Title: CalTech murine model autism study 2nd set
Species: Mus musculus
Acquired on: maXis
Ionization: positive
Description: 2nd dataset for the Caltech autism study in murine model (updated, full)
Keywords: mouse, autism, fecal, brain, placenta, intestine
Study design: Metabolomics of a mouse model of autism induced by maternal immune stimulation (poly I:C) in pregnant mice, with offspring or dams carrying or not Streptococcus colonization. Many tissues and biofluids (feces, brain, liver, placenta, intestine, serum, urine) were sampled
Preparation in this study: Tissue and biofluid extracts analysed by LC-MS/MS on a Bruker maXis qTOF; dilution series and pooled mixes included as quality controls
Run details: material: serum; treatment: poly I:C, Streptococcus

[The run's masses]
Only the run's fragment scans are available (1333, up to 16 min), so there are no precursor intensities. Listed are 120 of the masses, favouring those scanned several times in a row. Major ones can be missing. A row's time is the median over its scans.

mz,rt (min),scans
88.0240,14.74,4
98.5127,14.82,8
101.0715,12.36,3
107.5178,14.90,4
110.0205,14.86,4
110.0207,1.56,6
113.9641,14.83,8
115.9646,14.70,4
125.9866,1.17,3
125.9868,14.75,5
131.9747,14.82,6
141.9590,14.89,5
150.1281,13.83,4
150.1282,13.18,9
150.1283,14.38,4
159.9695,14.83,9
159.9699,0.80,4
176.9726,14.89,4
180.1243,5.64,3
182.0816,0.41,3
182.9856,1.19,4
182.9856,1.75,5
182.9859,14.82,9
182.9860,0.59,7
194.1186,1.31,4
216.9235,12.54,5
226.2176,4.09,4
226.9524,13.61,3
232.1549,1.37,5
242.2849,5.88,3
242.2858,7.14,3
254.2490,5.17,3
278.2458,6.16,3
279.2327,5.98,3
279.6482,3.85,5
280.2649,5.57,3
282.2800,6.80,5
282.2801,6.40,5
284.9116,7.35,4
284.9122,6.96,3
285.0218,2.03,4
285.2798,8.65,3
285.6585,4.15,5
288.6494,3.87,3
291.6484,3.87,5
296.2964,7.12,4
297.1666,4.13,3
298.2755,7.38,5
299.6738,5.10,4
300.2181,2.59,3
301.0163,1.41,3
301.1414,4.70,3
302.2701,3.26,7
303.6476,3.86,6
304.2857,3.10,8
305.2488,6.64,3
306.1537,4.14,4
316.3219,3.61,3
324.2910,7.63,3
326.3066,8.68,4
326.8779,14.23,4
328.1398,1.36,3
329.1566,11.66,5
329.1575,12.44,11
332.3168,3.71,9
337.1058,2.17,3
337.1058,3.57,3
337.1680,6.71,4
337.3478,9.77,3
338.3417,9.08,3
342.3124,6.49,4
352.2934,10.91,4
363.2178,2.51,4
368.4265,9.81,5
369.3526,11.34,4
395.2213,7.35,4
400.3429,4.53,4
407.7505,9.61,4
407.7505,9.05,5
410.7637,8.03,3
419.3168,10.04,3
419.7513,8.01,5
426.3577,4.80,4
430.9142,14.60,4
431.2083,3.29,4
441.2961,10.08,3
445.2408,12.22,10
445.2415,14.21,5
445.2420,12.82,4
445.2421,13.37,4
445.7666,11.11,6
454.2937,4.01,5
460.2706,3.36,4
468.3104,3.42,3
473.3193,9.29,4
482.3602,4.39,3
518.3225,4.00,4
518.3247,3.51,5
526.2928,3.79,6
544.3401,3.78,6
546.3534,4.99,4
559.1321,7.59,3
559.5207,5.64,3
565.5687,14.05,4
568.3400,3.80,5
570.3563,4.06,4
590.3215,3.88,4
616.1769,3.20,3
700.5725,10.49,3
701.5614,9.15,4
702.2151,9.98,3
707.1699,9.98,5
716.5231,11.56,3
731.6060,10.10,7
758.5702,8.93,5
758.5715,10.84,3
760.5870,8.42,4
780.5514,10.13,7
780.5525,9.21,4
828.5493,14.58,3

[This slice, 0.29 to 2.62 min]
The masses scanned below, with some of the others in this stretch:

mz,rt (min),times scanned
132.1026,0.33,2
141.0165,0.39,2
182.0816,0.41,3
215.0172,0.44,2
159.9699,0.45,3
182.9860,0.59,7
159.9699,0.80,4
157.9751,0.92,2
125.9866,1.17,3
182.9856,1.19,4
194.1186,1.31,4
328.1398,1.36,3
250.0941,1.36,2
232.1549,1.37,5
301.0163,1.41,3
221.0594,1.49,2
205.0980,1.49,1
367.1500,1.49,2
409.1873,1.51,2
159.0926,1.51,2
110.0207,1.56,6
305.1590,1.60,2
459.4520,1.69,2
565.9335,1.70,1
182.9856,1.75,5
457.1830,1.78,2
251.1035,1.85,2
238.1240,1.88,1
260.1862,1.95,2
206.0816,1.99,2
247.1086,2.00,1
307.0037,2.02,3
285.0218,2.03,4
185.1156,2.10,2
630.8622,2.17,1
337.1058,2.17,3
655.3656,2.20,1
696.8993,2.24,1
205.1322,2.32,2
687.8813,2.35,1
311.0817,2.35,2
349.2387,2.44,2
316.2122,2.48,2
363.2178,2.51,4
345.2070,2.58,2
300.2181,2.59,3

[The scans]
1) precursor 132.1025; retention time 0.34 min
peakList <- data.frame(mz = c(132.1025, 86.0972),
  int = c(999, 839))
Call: Likely formula C6H13NO2 ([M+H]+, ion C6H14NO2+). (p = 0.99).
Ranked candidates for C6H13NO2 [M+H]+:
  2-(propylamino)propanoic acid, CCCNC(C)C(=O)O (0.10)
  Leucine, CC(C)CC(N)C(=O)O (0.09)
  other (0.81)

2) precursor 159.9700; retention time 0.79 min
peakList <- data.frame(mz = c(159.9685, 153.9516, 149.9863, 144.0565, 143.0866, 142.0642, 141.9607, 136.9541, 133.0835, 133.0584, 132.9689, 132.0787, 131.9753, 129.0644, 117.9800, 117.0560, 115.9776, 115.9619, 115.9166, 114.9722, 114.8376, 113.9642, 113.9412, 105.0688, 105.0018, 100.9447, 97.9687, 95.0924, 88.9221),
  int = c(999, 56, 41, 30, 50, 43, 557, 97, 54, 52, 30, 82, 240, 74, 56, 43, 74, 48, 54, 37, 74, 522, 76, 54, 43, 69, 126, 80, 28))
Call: Ion formula C4H2NO4S+; adduct and structure open. (p = 0.90)

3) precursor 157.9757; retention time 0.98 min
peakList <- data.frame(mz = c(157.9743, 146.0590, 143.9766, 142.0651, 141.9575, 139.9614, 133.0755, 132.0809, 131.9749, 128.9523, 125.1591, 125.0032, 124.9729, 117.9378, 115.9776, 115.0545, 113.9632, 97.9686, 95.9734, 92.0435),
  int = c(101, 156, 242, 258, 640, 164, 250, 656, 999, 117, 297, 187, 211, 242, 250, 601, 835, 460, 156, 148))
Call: Not annotated.

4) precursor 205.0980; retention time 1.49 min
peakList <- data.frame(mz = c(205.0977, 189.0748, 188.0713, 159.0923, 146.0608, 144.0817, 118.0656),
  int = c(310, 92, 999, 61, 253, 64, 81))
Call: Putatively Tryptophan (C11H12N2O2, [M+H]+): NC(Cc1c[nH]c2ccccc12)C(=O)O The spectrum does not separate it from O=C(O)CNCc1c[nH]c2ccccc12.

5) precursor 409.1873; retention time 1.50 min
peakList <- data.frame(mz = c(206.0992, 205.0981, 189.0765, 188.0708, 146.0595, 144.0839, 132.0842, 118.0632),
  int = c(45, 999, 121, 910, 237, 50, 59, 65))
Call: Elutes with scan 4, and the two masses fit one molecule, C11H12N2O2, as [M+H]+ there and [2M+H]+ here. So this ion is probably C22H25N4O4+.

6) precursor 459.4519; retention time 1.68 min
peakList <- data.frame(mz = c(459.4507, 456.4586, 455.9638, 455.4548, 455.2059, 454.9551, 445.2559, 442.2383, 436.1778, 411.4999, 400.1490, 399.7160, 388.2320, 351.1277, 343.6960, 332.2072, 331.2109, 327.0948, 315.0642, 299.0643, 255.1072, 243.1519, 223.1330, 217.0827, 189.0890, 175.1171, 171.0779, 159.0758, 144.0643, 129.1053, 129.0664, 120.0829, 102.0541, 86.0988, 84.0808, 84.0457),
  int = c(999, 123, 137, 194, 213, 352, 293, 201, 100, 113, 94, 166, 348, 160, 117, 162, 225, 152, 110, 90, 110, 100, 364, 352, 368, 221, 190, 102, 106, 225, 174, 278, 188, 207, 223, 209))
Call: No confident match or formula.

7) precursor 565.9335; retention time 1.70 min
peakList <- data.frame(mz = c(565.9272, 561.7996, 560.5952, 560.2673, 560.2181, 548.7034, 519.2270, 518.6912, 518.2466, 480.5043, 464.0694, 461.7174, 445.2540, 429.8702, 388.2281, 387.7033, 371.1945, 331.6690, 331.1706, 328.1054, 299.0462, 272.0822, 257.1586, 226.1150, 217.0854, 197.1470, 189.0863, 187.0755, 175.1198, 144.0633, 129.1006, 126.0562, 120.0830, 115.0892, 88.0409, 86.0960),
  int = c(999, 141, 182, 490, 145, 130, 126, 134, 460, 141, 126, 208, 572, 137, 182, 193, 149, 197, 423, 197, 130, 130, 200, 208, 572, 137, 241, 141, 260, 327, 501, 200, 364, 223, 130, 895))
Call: No confident match or formula.

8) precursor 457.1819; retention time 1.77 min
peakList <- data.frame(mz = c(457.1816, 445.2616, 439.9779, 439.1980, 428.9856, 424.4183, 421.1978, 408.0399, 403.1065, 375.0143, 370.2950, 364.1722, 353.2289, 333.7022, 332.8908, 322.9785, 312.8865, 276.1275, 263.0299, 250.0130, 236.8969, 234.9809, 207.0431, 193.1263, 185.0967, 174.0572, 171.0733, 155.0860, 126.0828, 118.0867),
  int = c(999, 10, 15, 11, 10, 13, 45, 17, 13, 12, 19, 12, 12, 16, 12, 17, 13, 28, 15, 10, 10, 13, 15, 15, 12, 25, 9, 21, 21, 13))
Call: No confident match or formula.

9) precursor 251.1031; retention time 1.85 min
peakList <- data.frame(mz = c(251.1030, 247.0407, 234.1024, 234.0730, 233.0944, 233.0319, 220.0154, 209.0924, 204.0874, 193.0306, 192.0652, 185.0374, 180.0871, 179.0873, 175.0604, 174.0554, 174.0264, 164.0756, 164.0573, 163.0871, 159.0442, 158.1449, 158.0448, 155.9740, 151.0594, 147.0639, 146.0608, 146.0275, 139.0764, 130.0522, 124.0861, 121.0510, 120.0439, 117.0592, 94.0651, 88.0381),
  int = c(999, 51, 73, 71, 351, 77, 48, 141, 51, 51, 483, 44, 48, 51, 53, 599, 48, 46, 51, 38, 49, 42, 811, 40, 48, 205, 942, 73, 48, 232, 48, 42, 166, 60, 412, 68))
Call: [M+H]+ of C12H14N2O4; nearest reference CC(=O)NC(CC(=O)c1ccccc1N)C(=O)O, or a close isomer.

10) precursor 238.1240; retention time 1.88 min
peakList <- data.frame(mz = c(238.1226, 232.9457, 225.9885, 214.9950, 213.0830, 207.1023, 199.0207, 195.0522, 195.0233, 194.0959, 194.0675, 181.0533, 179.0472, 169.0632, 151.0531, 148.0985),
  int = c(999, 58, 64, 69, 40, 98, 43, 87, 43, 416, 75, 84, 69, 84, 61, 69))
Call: Candidate ion formulas, none certain: C16H16NO+, score 0.29.

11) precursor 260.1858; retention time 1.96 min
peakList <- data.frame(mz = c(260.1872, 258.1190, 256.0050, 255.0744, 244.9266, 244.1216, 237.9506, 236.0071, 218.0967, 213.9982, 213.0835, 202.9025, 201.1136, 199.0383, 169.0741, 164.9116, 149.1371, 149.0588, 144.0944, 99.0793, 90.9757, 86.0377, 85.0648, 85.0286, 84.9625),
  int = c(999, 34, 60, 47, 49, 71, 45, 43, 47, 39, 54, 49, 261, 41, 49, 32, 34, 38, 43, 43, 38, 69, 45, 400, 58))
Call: Ion formula C13H26NO4+; adduct and structure open. (p = 0.95)

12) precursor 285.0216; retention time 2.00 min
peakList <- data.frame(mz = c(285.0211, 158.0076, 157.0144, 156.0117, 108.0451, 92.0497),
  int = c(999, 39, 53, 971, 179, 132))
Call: C10H9ClN4O2S, seen as [M+H]+. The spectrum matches Sulfachloropyridazine, Nc1ccc(S(=O)(=O)Nc2ccc(Cl)nn2)cc1 (MSI level 2). Could also be Sulfaclozine (Nc1ccc(S(=O)(=O)Nc2cncc(Cl)n2)cc1).

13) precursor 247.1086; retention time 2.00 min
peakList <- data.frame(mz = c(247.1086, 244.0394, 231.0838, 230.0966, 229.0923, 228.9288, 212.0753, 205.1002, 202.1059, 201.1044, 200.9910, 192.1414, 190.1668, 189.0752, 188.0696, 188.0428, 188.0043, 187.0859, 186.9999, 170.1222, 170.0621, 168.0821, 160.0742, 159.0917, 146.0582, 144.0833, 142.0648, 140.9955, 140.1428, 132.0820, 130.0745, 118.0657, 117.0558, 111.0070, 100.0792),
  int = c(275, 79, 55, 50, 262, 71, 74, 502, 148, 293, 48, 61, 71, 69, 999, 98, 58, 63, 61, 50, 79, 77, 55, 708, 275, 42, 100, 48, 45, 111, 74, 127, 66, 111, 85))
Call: Ion formula C13H15N2O3+; adduct and structure open. This ion alone may not settle the call. (p = 0.95)

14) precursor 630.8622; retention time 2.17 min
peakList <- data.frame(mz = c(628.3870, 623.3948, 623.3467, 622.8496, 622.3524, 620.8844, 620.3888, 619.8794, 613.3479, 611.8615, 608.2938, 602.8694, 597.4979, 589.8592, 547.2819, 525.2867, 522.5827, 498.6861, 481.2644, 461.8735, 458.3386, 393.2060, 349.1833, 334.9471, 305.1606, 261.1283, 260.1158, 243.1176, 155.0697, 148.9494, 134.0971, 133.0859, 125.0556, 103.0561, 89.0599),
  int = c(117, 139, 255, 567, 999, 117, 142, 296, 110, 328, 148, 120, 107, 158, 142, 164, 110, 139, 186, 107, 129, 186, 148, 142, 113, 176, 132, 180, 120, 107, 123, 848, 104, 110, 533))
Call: Losses from the precursor: CO to 602.8694.

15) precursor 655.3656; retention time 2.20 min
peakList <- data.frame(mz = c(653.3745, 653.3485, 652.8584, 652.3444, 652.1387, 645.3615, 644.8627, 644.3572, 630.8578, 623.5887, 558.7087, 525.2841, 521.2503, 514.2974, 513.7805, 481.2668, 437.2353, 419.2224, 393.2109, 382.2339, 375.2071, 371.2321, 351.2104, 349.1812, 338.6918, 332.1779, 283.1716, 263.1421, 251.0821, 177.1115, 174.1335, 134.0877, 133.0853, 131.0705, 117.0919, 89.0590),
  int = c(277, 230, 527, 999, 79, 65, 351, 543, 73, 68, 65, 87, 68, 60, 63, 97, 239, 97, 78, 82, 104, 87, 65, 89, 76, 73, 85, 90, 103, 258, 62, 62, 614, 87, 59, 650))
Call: Unknown.

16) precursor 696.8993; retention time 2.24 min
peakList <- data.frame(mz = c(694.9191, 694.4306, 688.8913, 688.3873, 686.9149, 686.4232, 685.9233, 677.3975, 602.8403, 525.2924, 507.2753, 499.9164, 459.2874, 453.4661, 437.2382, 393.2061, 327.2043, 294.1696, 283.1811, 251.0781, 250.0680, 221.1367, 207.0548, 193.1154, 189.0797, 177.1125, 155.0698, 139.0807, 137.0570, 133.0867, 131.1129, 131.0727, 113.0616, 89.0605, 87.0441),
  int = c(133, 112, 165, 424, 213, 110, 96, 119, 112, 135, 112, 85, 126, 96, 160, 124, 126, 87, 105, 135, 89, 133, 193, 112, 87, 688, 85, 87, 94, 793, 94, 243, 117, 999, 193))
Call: Unassigned.

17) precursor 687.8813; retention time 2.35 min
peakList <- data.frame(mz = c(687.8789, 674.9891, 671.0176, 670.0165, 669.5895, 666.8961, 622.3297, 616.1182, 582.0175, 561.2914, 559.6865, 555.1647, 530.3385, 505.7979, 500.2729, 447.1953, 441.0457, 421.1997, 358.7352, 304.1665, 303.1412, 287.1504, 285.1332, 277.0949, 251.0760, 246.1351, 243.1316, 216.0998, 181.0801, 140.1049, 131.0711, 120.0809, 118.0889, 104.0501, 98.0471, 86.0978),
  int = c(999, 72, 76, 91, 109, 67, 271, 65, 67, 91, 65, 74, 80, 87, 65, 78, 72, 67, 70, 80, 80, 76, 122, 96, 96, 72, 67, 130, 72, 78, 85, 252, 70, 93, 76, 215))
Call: No annotation.

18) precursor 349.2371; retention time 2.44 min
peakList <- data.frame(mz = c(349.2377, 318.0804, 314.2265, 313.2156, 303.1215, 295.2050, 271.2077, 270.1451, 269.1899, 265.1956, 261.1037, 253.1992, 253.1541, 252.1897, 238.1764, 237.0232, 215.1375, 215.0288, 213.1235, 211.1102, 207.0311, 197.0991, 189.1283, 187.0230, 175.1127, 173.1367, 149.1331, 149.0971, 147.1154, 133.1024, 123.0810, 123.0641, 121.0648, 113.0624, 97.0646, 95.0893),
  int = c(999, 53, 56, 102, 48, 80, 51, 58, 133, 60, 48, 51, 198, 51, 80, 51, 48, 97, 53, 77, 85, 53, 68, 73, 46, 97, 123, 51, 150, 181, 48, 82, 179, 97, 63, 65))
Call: Losses from the precursor: 2 H2O to 313.2156, 3 H2O to 295.2050. Ion formula C21H33O4+; adduct and structure open.

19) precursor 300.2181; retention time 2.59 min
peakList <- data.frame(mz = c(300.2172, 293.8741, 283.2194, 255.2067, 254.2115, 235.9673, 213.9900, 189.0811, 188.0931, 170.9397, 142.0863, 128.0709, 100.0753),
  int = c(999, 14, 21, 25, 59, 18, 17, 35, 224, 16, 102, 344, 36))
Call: Likely formula C16H29NO4 ([M+H]+, ion C16H30NO4+). (p = 0.96). Likely class: Carboxylic acids and derivatives.
Ranked candidates for C16H29NO4 [M+H]+:
  4-(2-ethylhexoxy)-4-oxo-2-pyrrolidin-1-ylbutanoic acid, CCCCC(CC)COC(=O)CC(C(=O)O)N1CCCC1 (0.22)
  CCCCC(CC)COC(=O)CCN1CCCC1C(=O)O (in silico) (0.08)
  other (0.70)

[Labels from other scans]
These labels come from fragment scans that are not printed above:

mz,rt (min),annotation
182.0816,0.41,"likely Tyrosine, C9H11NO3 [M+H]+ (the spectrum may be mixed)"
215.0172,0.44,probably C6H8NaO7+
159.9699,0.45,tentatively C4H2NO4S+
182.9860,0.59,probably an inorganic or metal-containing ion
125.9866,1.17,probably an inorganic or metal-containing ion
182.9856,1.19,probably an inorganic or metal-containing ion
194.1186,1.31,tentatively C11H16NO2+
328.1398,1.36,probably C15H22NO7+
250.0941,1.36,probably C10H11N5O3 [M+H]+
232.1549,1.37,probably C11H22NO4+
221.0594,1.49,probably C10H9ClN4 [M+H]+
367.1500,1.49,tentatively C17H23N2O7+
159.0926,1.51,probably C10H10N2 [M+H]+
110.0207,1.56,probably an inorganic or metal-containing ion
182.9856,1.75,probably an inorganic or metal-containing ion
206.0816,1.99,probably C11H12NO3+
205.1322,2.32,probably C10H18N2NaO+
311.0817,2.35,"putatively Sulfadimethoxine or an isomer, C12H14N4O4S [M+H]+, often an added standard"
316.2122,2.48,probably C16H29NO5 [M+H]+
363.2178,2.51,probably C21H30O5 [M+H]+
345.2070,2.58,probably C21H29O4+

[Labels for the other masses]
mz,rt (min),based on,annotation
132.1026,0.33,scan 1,probably C6H13NO2 [M+H]+
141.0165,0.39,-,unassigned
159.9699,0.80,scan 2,C4H2NO4S+
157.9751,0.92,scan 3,unassigned
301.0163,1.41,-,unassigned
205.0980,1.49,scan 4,"putatively Tryptophan or an isomer, C11H12N2O2 [M+H]+"
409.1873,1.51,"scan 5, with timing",probably [2M+H]+ of the molecule that gives 205.0980 (putatively Tryptophan or an isomer)
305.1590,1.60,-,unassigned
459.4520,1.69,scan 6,unassigned
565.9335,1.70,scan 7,unassigned
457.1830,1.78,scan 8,unassigned
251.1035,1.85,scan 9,"tentatively CC(=O)NC(CC(=O)c1ccccc1N)C(=O)O or an isomer, C12H14N2O4 [M+H]+"
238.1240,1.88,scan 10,unassigned
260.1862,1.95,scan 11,C13H26NO4+
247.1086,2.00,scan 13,probably C13H15N2O3+
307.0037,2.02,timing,"probably [M+Na]+ of the molecule that gives 285.0218 (putatively Sulfachloropyridazine or an isomer), often an added standard"
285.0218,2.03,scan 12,"putatively Sulfachloropyridazine or an isomer, C10H9ClN4O2S [M+H]+, often an added standard"
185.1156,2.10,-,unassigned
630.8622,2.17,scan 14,unassigned
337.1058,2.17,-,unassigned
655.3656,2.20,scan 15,unassigned
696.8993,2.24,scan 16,unassigned
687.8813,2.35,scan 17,unassigned
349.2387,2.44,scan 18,probably C21H33O4+
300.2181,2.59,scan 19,probably C16H29NO4 [M+H]+

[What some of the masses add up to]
- At 1.49 min, 2 masses probably come from one molecule, putatively Tryptophan or an isomer (C11H12N2O2): 205.0980 [M+H]+ and 409.1873 [2M+H]+.
- At 2.03 min, 2 masses probably come from one molecule, putatively Sulfachloropyridazine or an isomer (C10H9ClN4O2S), often an added standard: 285.0218 [M+H]+ and 307.0037 [M+Na]+.